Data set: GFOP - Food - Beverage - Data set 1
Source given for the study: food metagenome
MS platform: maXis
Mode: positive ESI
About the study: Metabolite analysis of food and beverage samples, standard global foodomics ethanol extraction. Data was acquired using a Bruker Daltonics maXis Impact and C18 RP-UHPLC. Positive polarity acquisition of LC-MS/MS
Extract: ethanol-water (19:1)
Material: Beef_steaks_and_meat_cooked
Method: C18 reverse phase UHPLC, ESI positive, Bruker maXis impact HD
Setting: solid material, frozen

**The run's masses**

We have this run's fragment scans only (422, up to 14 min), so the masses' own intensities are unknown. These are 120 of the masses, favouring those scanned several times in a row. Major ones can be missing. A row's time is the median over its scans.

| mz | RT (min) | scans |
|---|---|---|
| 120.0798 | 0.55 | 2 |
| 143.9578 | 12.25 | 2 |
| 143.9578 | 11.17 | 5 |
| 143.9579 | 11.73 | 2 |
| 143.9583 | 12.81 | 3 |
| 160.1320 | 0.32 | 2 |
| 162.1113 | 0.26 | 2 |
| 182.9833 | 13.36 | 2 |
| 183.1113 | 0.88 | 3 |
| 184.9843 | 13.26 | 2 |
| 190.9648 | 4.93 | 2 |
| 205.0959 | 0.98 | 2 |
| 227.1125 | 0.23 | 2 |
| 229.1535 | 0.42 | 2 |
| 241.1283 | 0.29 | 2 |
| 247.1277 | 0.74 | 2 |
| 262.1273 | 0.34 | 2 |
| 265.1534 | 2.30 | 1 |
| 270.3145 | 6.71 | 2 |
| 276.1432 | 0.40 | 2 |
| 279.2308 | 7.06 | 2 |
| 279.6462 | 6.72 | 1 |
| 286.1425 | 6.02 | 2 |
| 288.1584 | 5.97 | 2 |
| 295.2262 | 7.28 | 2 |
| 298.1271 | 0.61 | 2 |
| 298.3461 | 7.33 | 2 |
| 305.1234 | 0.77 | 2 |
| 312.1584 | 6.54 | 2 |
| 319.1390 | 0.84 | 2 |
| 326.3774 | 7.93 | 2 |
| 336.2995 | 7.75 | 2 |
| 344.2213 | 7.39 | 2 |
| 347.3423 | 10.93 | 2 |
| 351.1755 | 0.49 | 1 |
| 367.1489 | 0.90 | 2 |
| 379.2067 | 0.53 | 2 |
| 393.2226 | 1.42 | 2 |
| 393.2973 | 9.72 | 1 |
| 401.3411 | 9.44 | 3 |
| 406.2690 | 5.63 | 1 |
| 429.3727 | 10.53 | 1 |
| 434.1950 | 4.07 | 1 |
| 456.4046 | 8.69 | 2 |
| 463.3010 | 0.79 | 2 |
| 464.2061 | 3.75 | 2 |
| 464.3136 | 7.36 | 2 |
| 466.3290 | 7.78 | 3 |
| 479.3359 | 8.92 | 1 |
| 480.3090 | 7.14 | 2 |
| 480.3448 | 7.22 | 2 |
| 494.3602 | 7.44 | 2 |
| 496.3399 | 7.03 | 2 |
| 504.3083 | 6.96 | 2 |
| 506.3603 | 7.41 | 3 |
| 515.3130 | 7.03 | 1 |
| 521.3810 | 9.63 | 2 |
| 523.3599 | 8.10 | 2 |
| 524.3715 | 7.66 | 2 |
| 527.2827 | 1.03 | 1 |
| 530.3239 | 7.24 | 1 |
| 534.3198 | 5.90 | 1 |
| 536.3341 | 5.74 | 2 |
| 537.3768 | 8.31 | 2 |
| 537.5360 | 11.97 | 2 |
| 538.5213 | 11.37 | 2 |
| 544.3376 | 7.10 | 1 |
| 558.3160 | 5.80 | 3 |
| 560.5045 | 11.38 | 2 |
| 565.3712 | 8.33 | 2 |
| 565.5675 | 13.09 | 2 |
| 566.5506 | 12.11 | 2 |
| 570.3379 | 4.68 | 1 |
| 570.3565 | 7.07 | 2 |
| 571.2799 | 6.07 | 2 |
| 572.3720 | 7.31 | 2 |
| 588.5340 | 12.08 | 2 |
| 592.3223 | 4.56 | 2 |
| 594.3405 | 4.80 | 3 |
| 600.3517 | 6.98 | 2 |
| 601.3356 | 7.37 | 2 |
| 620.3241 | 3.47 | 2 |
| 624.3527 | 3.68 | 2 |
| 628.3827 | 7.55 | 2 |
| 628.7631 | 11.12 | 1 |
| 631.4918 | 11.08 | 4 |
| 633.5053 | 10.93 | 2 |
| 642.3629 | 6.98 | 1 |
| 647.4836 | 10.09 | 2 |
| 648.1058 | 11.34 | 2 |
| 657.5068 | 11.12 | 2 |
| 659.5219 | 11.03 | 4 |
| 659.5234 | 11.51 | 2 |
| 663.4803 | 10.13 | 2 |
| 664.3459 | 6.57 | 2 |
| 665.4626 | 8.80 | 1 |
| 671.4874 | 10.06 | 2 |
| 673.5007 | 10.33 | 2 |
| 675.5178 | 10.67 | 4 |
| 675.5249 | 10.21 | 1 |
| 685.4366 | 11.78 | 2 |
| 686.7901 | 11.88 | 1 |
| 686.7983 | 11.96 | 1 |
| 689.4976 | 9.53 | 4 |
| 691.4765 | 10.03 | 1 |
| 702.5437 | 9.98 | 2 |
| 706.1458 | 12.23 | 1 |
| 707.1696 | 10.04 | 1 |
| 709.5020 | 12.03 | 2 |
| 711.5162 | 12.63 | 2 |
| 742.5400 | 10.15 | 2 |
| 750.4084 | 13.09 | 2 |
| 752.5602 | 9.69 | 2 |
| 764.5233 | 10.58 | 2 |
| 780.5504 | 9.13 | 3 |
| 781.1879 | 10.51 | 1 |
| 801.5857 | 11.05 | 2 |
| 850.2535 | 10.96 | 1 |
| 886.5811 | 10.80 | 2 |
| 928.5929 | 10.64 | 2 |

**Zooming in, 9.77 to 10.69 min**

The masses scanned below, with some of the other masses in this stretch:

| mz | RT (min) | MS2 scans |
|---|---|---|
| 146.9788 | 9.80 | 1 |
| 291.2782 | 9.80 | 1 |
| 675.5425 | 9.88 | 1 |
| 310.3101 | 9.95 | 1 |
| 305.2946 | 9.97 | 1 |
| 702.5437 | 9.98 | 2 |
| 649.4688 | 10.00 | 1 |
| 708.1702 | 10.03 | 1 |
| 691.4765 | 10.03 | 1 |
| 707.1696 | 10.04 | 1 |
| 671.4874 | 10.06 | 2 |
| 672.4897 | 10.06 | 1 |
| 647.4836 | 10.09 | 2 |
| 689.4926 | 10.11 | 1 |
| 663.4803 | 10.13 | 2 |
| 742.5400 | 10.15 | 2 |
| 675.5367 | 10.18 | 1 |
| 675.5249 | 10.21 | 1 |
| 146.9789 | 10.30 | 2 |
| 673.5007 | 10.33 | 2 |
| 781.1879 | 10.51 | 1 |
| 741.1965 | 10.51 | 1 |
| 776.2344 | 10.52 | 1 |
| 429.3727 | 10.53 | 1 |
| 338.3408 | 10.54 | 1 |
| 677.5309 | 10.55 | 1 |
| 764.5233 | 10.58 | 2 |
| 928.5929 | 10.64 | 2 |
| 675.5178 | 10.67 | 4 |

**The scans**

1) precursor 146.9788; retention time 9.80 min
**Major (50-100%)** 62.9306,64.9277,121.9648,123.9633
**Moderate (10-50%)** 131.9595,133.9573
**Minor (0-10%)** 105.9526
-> Reads as inorganic or metal-containing ion.

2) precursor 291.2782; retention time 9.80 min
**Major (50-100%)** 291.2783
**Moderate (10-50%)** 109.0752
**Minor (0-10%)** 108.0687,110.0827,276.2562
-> Composition C19H35N2+; not identified further.
Peak assignments: m/z 291.2783 C19H35N2+ precursor | m/z 109.0752 C6H9N2+ loss of C13H26

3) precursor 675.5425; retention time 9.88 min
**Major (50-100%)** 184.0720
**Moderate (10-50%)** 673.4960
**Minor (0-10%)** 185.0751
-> Level 3: SM 32:1;O2 | C37H75N2O6P | [M+H]+.

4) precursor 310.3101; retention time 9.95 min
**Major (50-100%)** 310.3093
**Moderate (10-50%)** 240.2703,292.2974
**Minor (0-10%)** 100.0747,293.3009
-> Composition C20H40NO+; not identified further.
Peak assignments: m/z 310.3093 C20H40NO+ precursor | m/z 292.2974 C20H38N+ loss of H2O | m/z 100.0747 C5H10NO+
Candidates, with the chance of each: 1-[(2S)-pyrrolidin-2-yl]hexadecane-1,3-diol, CCCCCCCCCCCCCC(O)CC(O)C1CCCN1 as [M+H-H2O]+, p=0.06 | CC(=CC=NO)CCCC(C)CCCC(C)CCCC(C)C as [M+H]+, p=0.04 | something else, p=0.90

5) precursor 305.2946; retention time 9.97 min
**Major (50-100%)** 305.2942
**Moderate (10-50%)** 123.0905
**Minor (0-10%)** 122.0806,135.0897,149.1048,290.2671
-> Ion formula probably C20H37N2+.
Peak assignments: m/z 305.2942 C20H37N2+ precursor | m/z 149.1048 C9H13N2+ loss of C11H24 | m/z 135.0897 C8H11N2+ loss of C12H26 | m/z 123.0905 C7H11N2+ loss of C13H26

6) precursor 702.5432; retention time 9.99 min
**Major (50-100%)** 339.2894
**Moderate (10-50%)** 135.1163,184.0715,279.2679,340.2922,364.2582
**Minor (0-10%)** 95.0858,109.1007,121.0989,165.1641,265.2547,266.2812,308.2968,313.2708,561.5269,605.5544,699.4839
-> Composition C39H77NO7P+; not identified further. Likely class: Glycerophospholipids.
Peak assignments: m/z 339.2894 C21H39O3+ | m/z 313.2708 C19H37O3+ | m/z 279.2679 C19H35O+ | m/z 266.2812 C18H36N+ | m/z 165.1641 C12H21+ | m/z 135.1163 C10H15+ | m/z 121.0989 C9H13+ | m/z 109.1007 C8H13+ | m/z 95.0858 C7H11+

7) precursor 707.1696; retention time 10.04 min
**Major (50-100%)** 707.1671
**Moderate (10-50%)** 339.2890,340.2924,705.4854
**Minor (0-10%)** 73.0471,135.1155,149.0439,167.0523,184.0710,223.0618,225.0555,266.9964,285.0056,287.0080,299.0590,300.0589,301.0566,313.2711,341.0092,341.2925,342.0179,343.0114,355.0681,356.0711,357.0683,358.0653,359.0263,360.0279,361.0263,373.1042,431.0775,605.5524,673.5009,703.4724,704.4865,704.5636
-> Reads as siloxane background ion. This scan alone may not settle the call.

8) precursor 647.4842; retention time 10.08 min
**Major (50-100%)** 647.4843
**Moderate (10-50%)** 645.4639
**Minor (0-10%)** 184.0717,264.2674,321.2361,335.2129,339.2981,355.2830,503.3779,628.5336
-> Ion formula probably C37H68NaO7+. This scan alone may not settle the call.

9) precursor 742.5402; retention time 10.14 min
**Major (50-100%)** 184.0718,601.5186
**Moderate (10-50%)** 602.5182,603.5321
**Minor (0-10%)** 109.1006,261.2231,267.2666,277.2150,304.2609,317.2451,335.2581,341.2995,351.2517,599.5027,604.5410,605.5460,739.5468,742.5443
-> Composition C41H77NO8P+; not identified further. Likely class: Glycerophospholipids.
Peak assignments: m/z 605.5460 C39H73O4+ loss of C2H4NO4P | m/z 603.5321 C39H71O4+ loss of C2H6NO4P | m/z 602.5182 C35H73NO4P+ loss of C6H4O4 | m/z 601.5186 C39H69O4+ loss of C2H8NO4P | m/z 599.5027 C39H67O4+ | m/z 351.2517 C21H35O4+ | m/z 341.2995 C21H41O3+ | m/z 317.2451 C21H33O2+ | m/z 304.2609 C20H34NO+ | m/z 277.2150 C18H29O2+ | m/z 267.2666 C18H35O+ | m/z 109.1006 C8H13+

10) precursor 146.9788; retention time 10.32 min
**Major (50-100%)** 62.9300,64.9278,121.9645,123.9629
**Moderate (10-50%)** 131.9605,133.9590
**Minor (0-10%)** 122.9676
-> Reads as inorganic or metal-containing ion.

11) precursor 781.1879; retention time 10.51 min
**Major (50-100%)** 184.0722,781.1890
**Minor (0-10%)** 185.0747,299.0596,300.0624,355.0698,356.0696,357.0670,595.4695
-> Reads as siloxane background ion. This scan alone may not settle the call.

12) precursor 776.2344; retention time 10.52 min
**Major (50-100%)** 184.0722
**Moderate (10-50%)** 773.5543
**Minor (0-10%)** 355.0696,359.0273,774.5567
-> Reads as siloxane background ion.

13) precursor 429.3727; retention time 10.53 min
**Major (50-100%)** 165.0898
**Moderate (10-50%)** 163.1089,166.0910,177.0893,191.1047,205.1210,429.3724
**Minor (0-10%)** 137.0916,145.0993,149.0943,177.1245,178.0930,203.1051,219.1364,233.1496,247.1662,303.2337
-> Composition C29H49O2+; not identified further. Likely class: Prenol lipids.
Peak assignments: m/z 429.3724 C29H49O2+ precursor | m/z 247.1662 C16H23O2+ loss of C13H26 | m/z 233.1496 C15H21O2+ loss of C14H28 | m/z 219.1364 C14H19O2+ | m/z 205.1210 C13H17O2+ | m/z 203.1051 C13H15O2+ | m/z 191.1047 C12H15O2+ | m/z 177.1245 C12H17O+ | m/z 177.0893 C11H13O2+ | m/z 165.0898 C10H13O2+ | m/z 163.1089 C11H15O+ | m/z 149.0943 C10H13O+ | m/z 145.0993 C11H13+
Candidates for C29H48O2 [M+H]+, with the chance of each: Cc1c(C)c2c(c(C)c1O)CCC(C)(C=CCC(C)CCCC(C)CCCC(C)C)O2, p=0.26 | something else, p=0.74

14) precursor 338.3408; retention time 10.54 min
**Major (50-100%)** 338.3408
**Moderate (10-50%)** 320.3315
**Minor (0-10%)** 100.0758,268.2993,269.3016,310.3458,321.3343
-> Ion formula probably C22H44NO+.
Peak assignments: m/z 338.3408 C22H44NO+ precursor | m/z 320.3315 C22H42N+ loss of H2O | m/z 310.3458 C21H44N+ loss of CO | m/z 268.2993 C18H38N+ loss of C4H6O | m/z 100.0758 C5H10NO+

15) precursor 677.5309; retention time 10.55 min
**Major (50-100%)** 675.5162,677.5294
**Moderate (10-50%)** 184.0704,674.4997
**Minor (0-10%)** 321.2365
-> Ion formula probably C39H74NaO7+. This scan alone may not settle the call.

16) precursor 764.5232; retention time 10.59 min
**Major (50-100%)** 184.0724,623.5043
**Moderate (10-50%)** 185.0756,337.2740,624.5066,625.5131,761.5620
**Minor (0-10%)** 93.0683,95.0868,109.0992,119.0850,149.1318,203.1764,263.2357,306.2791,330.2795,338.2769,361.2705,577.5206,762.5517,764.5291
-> Composition C43H75NO8P+; not identified further. Likely class: Glycerophospholipids.
Peak assignments: m/z 623.5043 C41H67O4+ loss of C2H8NO4P | m/z 577.5206 C37H69O4+ loss of C6H6NO4P | m/z 361.2705 C23H37O3+ | m/z 330.2795 C22H36NO+ | m/z 306.2791 C20H36NO+ | m/z 263.2357 C18H31O+ | m/z 203.1764 C15H23+ | m/z 149.1318 C11H17+ | m/z 119.0850 C9H11+ | m/z 109.0992 C8H13+ | m/z 93.0683 C7H9+

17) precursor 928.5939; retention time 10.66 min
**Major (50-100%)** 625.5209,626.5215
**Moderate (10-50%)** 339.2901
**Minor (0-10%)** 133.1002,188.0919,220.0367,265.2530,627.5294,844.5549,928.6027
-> Ion C49H87NO13P+, likely [M+H]+ of C49H86NO13P; structure open. Likely class: Glycerophospholipids.
Peak assignments: m/z 627.5294 C41H71O4+ | m/z 626.5215 C37H73NO4P+ | m/z 265.2530 C18H33O+ | m/z 188.0919 C8H14NO4+ | m/z 133.1002 C10H13+

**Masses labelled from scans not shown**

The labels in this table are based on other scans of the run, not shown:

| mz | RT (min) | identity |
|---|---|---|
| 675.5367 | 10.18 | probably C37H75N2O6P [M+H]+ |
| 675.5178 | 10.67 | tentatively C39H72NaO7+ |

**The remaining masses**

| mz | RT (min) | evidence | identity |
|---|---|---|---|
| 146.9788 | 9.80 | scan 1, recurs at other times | probably an inorganic or metal-containing ion (perhaps background, or a peak's tail) |
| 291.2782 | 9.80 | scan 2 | C19H35N2+ |
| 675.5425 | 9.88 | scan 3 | SM 32:1;O2, C37H75N2O6P [M+H]+ |
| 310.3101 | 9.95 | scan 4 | C20H40NO+ |
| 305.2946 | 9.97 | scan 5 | tentatively C20H37N2+ |
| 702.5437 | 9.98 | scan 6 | C39H77NO7P+ |
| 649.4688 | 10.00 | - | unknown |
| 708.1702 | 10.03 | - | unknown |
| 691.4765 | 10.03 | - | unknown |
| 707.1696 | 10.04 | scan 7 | probably a siloxane background ion |
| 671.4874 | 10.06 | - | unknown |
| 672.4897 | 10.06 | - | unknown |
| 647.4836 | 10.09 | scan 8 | tentatively C37H68NaO7+ |
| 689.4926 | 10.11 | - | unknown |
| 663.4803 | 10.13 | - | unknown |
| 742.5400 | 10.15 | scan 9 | C41H77NO8P+ |
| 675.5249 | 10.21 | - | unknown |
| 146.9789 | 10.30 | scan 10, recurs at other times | probably an inorganic or metal-containing ion (perhaps background, or a peak's tail) |
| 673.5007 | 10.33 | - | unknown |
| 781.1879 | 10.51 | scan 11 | probably a siloxane background ion |
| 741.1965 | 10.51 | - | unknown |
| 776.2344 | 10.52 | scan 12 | probably a siloxane background ion |
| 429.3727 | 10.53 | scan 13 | C29H49O2+ |
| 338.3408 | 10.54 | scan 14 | tentatively C22H44NO+ |
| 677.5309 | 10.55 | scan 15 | tentatively C39H74NaO7+ |
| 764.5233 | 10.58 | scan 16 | C43H75NO8P+ |
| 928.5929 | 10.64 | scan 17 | probably C49H86NO13P [M+H]+ |